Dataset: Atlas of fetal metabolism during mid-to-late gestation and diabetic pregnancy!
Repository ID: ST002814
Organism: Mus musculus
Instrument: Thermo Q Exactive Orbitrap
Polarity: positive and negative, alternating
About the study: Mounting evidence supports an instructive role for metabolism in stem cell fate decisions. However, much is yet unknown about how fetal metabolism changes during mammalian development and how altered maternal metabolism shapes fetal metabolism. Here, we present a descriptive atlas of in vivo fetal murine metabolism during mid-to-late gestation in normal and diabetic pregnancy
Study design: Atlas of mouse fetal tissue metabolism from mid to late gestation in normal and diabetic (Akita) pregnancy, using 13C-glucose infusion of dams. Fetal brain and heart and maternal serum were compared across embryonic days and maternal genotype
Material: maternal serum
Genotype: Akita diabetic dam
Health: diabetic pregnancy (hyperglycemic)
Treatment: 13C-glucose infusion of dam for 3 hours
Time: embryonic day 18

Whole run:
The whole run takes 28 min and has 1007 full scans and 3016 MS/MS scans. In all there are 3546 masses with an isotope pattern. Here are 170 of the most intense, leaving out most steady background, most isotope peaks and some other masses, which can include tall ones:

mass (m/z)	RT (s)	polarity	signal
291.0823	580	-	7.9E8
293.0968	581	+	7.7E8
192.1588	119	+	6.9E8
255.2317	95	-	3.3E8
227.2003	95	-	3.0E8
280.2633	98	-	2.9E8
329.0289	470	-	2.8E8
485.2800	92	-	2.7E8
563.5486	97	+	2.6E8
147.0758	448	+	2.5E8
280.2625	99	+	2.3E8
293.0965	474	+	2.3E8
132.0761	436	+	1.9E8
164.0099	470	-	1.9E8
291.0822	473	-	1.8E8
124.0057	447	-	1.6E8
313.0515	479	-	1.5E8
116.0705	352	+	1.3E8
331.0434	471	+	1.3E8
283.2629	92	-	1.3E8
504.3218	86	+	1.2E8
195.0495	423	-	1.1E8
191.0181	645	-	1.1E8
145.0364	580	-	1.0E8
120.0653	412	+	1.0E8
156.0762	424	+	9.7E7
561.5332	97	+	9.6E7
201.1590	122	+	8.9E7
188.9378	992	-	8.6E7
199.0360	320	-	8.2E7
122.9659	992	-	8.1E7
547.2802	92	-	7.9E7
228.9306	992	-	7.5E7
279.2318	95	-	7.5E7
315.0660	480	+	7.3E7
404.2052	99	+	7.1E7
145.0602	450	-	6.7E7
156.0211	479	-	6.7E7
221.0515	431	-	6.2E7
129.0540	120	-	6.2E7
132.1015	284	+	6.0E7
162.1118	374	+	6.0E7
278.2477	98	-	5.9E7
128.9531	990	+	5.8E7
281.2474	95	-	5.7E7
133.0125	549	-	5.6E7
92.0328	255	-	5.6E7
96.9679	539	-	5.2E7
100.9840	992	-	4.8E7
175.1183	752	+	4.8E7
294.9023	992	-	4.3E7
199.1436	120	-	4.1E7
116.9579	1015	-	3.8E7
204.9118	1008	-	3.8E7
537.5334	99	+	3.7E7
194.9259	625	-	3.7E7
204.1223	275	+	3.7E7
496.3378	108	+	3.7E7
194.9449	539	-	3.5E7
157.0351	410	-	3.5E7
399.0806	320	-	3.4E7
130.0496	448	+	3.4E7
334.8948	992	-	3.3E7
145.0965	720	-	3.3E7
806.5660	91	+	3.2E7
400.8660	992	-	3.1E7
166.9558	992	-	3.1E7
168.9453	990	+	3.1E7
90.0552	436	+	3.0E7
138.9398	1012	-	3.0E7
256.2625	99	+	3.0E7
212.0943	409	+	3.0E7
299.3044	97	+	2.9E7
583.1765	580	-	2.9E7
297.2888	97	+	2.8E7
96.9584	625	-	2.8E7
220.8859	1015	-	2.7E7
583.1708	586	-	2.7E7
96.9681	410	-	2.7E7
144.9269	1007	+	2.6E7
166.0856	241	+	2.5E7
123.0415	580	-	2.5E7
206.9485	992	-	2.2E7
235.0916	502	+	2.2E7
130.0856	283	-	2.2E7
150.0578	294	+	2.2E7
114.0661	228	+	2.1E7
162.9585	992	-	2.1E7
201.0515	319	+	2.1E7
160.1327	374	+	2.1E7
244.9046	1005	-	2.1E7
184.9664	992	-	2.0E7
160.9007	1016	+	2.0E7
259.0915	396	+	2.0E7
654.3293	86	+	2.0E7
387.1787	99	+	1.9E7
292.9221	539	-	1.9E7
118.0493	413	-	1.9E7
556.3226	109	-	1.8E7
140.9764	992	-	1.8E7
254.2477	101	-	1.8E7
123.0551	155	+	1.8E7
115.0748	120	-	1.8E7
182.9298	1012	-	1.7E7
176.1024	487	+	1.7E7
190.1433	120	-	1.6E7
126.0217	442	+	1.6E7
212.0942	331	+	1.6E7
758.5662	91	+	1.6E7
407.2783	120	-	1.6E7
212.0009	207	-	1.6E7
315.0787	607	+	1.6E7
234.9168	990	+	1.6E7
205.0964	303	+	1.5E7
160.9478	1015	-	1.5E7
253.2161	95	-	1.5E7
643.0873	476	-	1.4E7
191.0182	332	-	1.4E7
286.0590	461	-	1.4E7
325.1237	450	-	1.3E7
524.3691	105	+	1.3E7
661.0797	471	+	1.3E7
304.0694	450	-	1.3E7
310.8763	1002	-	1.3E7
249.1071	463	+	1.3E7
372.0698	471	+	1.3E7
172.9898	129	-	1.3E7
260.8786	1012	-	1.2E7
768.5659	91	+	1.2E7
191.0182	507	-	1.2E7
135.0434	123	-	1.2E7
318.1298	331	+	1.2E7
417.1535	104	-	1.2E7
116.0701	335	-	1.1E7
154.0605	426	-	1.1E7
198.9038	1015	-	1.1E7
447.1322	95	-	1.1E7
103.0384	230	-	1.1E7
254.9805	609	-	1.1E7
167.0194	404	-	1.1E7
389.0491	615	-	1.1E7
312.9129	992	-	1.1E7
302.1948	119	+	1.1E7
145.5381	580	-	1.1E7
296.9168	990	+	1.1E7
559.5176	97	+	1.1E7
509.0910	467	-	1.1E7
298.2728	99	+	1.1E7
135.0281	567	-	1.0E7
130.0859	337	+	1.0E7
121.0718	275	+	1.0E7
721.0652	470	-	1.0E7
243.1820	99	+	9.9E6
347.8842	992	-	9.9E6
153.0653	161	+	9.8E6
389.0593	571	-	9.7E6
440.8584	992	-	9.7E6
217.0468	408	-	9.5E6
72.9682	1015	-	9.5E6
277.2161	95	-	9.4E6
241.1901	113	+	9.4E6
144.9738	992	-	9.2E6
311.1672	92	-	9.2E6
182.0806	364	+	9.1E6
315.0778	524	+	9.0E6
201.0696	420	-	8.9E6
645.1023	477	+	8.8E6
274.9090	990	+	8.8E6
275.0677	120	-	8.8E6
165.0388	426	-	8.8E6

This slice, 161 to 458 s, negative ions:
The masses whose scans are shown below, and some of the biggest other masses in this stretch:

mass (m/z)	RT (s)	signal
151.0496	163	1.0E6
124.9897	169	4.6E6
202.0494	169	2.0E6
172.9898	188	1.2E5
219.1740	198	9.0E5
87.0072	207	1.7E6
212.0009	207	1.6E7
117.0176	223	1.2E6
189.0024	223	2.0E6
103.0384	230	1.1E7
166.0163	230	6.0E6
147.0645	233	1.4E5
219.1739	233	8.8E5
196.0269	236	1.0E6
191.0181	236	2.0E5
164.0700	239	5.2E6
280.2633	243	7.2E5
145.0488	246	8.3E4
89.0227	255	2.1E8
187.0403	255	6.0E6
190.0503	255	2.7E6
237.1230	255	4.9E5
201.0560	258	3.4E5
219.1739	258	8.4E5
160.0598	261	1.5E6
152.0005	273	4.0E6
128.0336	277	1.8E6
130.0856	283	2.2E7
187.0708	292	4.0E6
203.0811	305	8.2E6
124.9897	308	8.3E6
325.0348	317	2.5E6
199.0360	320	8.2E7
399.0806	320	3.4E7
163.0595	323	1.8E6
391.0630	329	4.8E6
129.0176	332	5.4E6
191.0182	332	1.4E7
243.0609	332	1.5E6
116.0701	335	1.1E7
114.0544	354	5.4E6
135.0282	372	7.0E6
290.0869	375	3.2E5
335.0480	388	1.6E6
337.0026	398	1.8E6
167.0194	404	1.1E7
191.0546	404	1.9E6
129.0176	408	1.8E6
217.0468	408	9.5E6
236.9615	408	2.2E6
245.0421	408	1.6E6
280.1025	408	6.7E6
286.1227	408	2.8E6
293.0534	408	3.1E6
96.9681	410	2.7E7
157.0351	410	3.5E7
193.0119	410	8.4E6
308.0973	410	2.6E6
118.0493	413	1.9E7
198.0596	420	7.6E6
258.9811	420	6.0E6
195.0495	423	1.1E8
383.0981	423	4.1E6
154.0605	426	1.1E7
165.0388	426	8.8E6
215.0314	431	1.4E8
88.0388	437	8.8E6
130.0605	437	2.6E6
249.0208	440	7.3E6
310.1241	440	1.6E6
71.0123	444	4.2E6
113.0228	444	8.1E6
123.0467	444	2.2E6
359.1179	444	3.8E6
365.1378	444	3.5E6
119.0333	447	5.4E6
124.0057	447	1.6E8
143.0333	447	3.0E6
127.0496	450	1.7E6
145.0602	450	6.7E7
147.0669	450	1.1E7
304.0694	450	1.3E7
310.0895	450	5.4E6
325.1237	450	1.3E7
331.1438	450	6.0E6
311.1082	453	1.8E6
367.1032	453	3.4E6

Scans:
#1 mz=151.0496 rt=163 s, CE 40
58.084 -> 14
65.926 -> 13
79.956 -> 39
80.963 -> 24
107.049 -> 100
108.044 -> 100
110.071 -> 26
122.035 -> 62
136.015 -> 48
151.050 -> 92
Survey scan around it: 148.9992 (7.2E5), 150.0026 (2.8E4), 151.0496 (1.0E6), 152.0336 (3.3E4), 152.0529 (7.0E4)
Neutral losses: HNCO to 108.044. Low-mass fragments fit 122.035 C5H4N3O-.

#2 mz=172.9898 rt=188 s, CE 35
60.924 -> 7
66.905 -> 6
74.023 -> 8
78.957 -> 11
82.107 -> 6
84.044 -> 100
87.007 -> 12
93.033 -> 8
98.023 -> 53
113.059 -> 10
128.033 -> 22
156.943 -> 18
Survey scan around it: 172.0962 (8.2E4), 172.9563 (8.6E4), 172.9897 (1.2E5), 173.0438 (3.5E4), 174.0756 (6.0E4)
The ion is C6H5O4S-. A better scan would help confirm this. Some main peaks are unassigned, so the spectrum may be mixed. The spectrum may be mixed.

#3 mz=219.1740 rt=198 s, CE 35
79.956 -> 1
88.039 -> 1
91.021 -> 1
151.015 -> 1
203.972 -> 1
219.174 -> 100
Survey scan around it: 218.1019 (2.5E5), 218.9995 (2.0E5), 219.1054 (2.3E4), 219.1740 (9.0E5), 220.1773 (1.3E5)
Ion formula probably C15H23O-.

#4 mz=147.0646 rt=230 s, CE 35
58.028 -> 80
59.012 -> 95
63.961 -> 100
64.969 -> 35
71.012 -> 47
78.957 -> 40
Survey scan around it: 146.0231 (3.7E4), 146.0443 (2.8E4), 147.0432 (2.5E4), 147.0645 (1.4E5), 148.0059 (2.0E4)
The ion is C6H11O4-. A better scan would help confirm this. Some main peaks are unassigned, so the spectrum may be mixed.

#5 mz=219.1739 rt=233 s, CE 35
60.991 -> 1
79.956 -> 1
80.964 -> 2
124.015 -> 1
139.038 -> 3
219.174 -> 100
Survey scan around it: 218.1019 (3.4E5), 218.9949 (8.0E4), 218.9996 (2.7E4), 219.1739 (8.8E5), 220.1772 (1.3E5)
Ion formula probably C15H23O-. A better scan would help confirm this.

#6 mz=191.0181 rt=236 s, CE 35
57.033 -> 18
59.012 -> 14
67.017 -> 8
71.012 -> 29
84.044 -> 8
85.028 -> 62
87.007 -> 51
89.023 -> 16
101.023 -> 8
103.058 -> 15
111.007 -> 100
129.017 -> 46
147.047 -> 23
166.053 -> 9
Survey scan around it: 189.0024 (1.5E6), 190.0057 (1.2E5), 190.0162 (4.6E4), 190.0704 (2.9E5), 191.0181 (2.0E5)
The ion is C6H7O7-. Some main peaks are unassigned, so the spectrum may be mixed.

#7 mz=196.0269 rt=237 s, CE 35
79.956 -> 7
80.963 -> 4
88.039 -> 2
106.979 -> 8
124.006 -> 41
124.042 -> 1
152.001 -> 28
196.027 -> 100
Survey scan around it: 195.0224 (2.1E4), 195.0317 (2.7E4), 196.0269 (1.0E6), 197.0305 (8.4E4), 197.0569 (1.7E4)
Ion C5H10NO5S-, likely [M-H]- of C5H11NO5S; structure open.

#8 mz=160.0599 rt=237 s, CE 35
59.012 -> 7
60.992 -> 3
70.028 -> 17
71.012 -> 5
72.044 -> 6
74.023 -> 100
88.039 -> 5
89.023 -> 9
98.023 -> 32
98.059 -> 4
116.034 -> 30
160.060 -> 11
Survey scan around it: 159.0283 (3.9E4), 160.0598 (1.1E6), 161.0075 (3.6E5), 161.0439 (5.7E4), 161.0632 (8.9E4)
The ion is C6H10NO4-. Some main peaks are unassigned, so the spectrum may be mixed.

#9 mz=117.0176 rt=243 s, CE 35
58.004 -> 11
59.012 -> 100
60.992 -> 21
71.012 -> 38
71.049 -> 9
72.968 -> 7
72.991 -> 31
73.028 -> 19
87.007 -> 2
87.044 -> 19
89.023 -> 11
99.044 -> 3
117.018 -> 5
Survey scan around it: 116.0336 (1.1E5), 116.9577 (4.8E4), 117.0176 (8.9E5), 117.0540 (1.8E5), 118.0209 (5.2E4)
Neutral losses: CO to 89.023, CO2 to 73.028, CH2O2 to 71.012.

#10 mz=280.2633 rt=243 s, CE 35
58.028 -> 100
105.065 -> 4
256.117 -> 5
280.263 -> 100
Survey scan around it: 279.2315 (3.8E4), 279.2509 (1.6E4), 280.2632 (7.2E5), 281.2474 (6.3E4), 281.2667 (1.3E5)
Ion formula probably C18H34NO-.

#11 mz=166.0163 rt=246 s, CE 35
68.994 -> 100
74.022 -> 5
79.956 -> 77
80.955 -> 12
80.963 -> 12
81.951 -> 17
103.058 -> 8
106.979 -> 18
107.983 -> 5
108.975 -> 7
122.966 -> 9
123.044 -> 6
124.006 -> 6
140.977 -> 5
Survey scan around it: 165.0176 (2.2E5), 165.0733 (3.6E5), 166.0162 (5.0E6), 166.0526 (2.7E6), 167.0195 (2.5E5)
Likely inorganic or metal-containing ion.

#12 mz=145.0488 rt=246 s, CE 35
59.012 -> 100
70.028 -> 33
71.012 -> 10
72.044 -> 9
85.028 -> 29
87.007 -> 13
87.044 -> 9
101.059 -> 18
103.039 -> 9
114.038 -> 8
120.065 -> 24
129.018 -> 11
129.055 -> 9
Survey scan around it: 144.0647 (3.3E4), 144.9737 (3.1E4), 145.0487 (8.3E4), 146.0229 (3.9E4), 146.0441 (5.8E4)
Neutral losses: CO2 to 101.059, C2H4O2 to 85.028.

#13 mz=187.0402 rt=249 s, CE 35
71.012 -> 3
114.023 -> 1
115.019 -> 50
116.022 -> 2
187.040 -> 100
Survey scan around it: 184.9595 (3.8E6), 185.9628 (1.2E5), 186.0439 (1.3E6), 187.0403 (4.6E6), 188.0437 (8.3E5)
Candidate ion formulas, none certain: C11H7O3- 0.30.

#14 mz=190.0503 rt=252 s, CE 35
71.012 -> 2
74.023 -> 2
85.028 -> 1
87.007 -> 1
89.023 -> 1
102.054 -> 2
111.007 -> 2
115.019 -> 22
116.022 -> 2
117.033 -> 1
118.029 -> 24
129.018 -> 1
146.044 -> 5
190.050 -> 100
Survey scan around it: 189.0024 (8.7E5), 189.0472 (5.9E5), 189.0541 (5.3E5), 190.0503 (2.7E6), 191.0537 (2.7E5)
Ion C10H8NO3-, likely [M-H]- of C10H9NO3; structure open.
Assigned peaks: m/z 118.029 C7H4NO- | m/z 190.050 C10H8NO3- (precursor)

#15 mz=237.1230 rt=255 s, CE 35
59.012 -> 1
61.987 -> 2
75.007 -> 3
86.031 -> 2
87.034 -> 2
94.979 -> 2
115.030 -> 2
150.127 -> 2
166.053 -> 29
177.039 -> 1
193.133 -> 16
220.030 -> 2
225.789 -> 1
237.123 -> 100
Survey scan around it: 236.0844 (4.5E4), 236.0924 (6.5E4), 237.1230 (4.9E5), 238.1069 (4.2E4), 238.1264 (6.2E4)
Ion formula probably C12H17N2O3-. A better scan would help confirm this.

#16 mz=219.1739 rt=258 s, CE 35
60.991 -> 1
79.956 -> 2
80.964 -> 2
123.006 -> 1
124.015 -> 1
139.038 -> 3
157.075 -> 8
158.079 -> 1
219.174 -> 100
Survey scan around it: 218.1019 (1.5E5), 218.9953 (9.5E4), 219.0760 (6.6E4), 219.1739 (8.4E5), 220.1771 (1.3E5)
Ion formula probably C15H23O-. A better scan would help confirm this.

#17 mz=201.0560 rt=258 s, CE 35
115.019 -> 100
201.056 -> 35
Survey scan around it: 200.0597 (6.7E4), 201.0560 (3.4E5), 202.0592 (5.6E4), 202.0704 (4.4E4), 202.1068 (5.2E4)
Ion formula probably C12H9O3-.

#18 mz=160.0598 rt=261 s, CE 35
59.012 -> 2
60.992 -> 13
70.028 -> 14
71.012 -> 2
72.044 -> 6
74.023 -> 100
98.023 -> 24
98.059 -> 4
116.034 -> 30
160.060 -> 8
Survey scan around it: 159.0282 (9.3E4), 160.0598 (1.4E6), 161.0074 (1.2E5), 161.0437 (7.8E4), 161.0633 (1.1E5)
The ion is C6H10NO4-. Some main peaks are unassigned, so the spectrum may be mixed.

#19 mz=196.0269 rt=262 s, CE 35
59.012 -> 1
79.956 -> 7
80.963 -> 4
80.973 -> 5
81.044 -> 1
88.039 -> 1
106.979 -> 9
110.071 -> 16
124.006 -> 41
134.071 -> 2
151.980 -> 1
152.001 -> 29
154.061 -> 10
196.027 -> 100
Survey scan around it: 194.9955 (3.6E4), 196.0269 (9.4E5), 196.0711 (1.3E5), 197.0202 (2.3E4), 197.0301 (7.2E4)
Ion C5H10NO5S-, likely [M-H]- of C5H11NO5S; structure open.

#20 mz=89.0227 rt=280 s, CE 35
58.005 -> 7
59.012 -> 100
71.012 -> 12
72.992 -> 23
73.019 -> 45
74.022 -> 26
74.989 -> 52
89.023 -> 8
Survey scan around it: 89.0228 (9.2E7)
Neutral losses: H2O to 71.012, CH2O to 59.012.

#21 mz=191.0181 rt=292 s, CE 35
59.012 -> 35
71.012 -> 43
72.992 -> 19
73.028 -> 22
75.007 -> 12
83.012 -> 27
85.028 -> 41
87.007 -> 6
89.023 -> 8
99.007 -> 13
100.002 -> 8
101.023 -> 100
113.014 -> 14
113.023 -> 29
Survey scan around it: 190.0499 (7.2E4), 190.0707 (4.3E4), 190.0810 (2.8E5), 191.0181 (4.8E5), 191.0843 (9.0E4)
The ion is C6H7O7-. A better scan would help confirm this. Some main peaks are unassigned, so the spectrum may be mixed.

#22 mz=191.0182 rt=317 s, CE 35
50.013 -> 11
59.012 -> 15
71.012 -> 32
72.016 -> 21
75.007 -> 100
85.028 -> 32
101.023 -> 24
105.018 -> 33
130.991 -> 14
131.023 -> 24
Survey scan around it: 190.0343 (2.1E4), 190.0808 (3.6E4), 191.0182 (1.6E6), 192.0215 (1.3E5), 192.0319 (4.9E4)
Ion formula probably C6H7O7-. A better scan would help confirm this. Some main peaks are unassigned, so the spectrum may be mixed.

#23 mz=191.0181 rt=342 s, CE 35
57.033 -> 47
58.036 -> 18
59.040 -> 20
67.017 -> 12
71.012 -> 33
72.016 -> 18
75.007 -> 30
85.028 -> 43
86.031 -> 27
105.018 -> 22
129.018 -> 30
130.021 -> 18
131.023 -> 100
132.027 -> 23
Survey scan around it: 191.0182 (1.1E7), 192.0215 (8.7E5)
The ion is C6H7O7-. A better scan would help confirm this. Some main peaks are unassigned, so the spectrum may be mixed.

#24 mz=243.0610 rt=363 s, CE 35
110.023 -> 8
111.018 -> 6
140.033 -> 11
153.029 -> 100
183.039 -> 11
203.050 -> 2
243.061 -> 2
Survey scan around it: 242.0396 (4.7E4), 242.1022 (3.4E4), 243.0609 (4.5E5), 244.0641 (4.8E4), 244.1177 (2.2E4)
The ion is C9H11N2O6-.

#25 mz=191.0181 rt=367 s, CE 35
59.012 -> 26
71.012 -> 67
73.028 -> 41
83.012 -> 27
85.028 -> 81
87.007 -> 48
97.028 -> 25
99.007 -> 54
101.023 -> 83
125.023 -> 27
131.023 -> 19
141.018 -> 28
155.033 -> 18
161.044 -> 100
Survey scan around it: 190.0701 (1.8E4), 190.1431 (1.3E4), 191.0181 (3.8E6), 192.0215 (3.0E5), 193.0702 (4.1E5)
Ion formula probably C6H7O7-. A better scan would help confirm this. Some main peaks are unassigned, so the spectrum may be mixed.

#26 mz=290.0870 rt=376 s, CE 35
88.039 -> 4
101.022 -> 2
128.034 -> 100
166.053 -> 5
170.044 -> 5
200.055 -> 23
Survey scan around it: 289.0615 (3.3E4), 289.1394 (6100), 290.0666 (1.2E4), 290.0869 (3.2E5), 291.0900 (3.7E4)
Ion formula probably C11H16NO8-. This spectrum alone may not be enough to confirm it.

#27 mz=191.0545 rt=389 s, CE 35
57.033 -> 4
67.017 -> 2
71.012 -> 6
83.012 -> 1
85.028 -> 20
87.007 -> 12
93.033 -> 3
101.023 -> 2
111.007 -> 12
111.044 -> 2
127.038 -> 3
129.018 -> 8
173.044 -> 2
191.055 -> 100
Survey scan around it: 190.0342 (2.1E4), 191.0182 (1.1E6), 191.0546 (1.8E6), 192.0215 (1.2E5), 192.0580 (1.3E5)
Ion formula probably C7H11O6-. This spectrum alone may not be enough to confirm it.

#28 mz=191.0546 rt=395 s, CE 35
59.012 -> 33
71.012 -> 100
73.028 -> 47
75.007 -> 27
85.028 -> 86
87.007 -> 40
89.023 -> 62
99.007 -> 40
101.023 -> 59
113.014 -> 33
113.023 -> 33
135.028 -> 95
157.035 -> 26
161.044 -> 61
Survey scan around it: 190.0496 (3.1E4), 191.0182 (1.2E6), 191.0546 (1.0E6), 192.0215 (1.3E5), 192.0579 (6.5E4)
Ion formula probably C7H11O6-. Some main peaks are unassigned, so the spectrum may be mixed. The spectrum may be mixed.

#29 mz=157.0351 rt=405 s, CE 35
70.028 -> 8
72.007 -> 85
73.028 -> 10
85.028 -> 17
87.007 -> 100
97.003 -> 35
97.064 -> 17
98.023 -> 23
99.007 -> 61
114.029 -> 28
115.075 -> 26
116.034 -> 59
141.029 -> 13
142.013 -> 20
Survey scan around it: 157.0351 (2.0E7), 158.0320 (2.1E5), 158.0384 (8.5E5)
[M-H]- of C4H6N4O3, probably Allantoin, NC(=O)NC1N=C(O)N=C1O. A better scan would help confirm this.
Ranked candidates for C4H6N4O3 [M-H]-: Allantoin, NC(=O)NC1N=C(O)N=C1O: 87% | not listed: 13%

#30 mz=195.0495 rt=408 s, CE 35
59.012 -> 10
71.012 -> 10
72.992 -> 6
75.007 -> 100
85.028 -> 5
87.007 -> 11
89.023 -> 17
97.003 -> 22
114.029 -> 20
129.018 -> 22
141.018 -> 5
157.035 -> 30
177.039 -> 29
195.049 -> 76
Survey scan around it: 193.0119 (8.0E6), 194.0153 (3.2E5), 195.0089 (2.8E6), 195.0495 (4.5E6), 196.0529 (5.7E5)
Ion formula probably C6H11O7-. A better scan would help confirm this. Some main peaks are unassigned, so the spectrum may be mixed.

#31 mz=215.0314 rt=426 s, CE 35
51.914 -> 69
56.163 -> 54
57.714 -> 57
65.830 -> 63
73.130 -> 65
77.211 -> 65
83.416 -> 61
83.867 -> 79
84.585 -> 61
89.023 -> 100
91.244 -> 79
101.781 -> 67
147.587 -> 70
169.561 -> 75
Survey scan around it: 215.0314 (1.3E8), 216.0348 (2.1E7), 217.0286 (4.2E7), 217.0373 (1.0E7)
Ion formula probably C5H12O7P-. Some main peaks are unassigned, so the spectrum may be mixed.

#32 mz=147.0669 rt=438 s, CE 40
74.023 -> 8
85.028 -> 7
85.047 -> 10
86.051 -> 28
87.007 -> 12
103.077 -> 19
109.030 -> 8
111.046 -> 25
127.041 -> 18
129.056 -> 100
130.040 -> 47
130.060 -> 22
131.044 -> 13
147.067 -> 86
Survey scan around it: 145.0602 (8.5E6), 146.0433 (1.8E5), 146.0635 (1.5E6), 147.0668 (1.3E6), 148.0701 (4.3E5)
Neutral losses: NH3 to 130.040, H2O to 129.056, 2 H2O to 111.046, CO2 to 103.077. Low-mass fragments fit 130.040 C7H4N3-, 129.056 C6H9O3-, 103.077 C5H11O2-.

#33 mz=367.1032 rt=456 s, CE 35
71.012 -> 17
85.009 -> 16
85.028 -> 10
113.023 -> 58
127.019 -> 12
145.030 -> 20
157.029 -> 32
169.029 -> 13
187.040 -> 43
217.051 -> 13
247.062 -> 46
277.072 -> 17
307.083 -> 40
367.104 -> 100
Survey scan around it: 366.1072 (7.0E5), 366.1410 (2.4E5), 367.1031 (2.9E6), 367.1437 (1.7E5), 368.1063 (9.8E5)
Candidate ion formulas, none certain: C18H15N4O5- 0.30. Neutral losses: C2H4O2 to 307.083, C6H12O6 to 187.040.

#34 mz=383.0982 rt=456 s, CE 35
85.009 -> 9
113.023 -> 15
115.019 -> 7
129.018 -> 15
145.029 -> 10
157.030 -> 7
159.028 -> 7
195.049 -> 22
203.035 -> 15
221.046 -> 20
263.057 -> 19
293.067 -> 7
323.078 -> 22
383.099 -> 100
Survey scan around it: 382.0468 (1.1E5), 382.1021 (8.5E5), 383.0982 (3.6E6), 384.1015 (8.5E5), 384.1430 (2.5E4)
Candidate ion formulas, none certain: C18H15N4O6- 0.36. Neutral losses: C2H4O2 to 323.078, C6H10O5 to 221.046, C6H12O6 to 203.035.

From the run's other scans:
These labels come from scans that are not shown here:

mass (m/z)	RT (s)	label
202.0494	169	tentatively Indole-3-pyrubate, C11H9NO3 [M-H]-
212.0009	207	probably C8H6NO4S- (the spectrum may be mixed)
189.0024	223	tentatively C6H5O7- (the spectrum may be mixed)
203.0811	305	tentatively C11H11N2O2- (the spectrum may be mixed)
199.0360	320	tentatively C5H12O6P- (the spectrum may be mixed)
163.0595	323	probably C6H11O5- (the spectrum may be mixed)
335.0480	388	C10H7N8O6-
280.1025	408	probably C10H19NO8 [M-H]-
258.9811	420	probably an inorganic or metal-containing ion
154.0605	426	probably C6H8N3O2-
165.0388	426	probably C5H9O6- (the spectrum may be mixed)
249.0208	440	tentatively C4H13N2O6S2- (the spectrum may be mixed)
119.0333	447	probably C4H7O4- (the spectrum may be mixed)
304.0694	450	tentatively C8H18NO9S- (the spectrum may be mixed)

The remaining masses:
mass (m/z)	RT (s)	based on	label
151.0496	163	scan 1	unknown
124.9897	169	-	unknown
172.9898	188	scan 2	probably C6H5O4S- (the spectrum may be mixed)
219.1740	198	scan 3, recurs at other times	tentatively C15H23O- (perhaps background, or a peak's tail)
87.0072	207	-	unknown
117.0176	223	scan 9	unknown
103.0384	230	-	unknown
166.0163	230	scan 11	probably an inorganic or metal-containing ion
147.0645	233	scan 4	probably C6H11O4- (the spectrum may be mixed)
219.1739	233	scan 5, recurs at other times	tentatively C15H23O- (perhaps background, or a peak's tail)
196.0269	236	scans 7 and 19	probably C5H11NO5S [M-H]-
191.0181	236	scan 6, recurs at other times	probably C6H7O7- (the spectrum may be mixed) (perhaps background, or a peak's tail)
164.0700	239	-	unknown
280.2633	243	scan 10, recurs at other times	tentatively C18H34NO- (perhaps background, or a peak's tail)
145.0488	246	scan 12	unknown
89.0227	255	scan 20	unknown
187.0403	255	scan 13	unknown
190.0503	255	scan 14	probably C10H9NO3 [M-H]-
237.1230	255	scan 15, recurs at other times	tentatively C12H17N2O3- (perhaps background, or a peak's tail)
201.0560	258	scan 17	tentatively C12H9O3-
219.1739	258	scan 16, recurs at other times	tentatively C15H23O- (perhaps background, or a peak's tail)
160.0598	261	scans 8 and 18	probably C6H10NO4- (the spectrum may be mixed)
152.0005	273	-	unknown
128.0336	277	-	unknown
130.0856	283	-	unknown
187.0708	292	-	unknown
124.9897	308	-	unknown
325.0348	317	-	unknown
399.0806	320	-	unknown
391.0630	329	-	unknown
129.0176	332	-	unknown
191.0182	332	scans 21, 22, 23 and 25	probably C6H7O7- (the spectrum may be mixed)
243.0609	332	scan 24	probably C9H11N2O6-
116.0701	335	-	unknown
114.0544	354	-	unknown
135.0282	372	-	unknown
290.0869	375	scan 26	tentatively C11H16NO8-
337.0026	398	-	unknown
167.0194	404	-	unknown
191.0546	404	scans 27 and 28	tentatively C7H11O6-
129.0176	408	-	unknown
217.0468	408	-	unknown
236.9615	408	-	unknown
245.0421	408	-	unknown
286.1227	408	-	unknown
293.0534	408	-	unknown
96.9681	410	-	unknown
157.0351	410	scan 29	likely Allantoin, C4H6N4O3 [M-H]-
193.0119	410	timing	probably [M+Cl]- of the molecule that gives 157.0351 (likely Allantoin)
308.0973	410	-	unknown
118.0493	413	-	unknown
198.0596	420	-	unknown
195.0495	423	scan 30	tentatively C6H11O7- (the spectrum may be mixed)
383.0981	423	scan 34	unknown
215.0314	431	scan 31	tentatively C5H12O7P- (the spectrum may be mixed)
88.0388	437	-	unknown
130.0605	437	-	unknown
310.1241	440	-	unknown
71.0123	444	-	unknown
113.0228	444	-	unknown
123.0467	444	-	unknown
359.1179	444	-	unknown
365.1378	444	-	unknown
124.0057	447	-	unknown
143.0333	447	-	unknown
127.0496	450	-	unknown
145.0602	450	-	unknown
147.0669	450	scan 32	unknown
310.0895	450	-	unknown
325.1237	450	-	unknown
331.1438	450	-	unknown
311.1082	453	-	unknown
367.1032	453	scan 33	unknown

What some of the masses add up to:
- At 410 s, 2 masses probably come from one molecule, likely Allantoin (C4H6N4O3): 157.0351 [M-H]- and 193.0119 [M+Cl]-.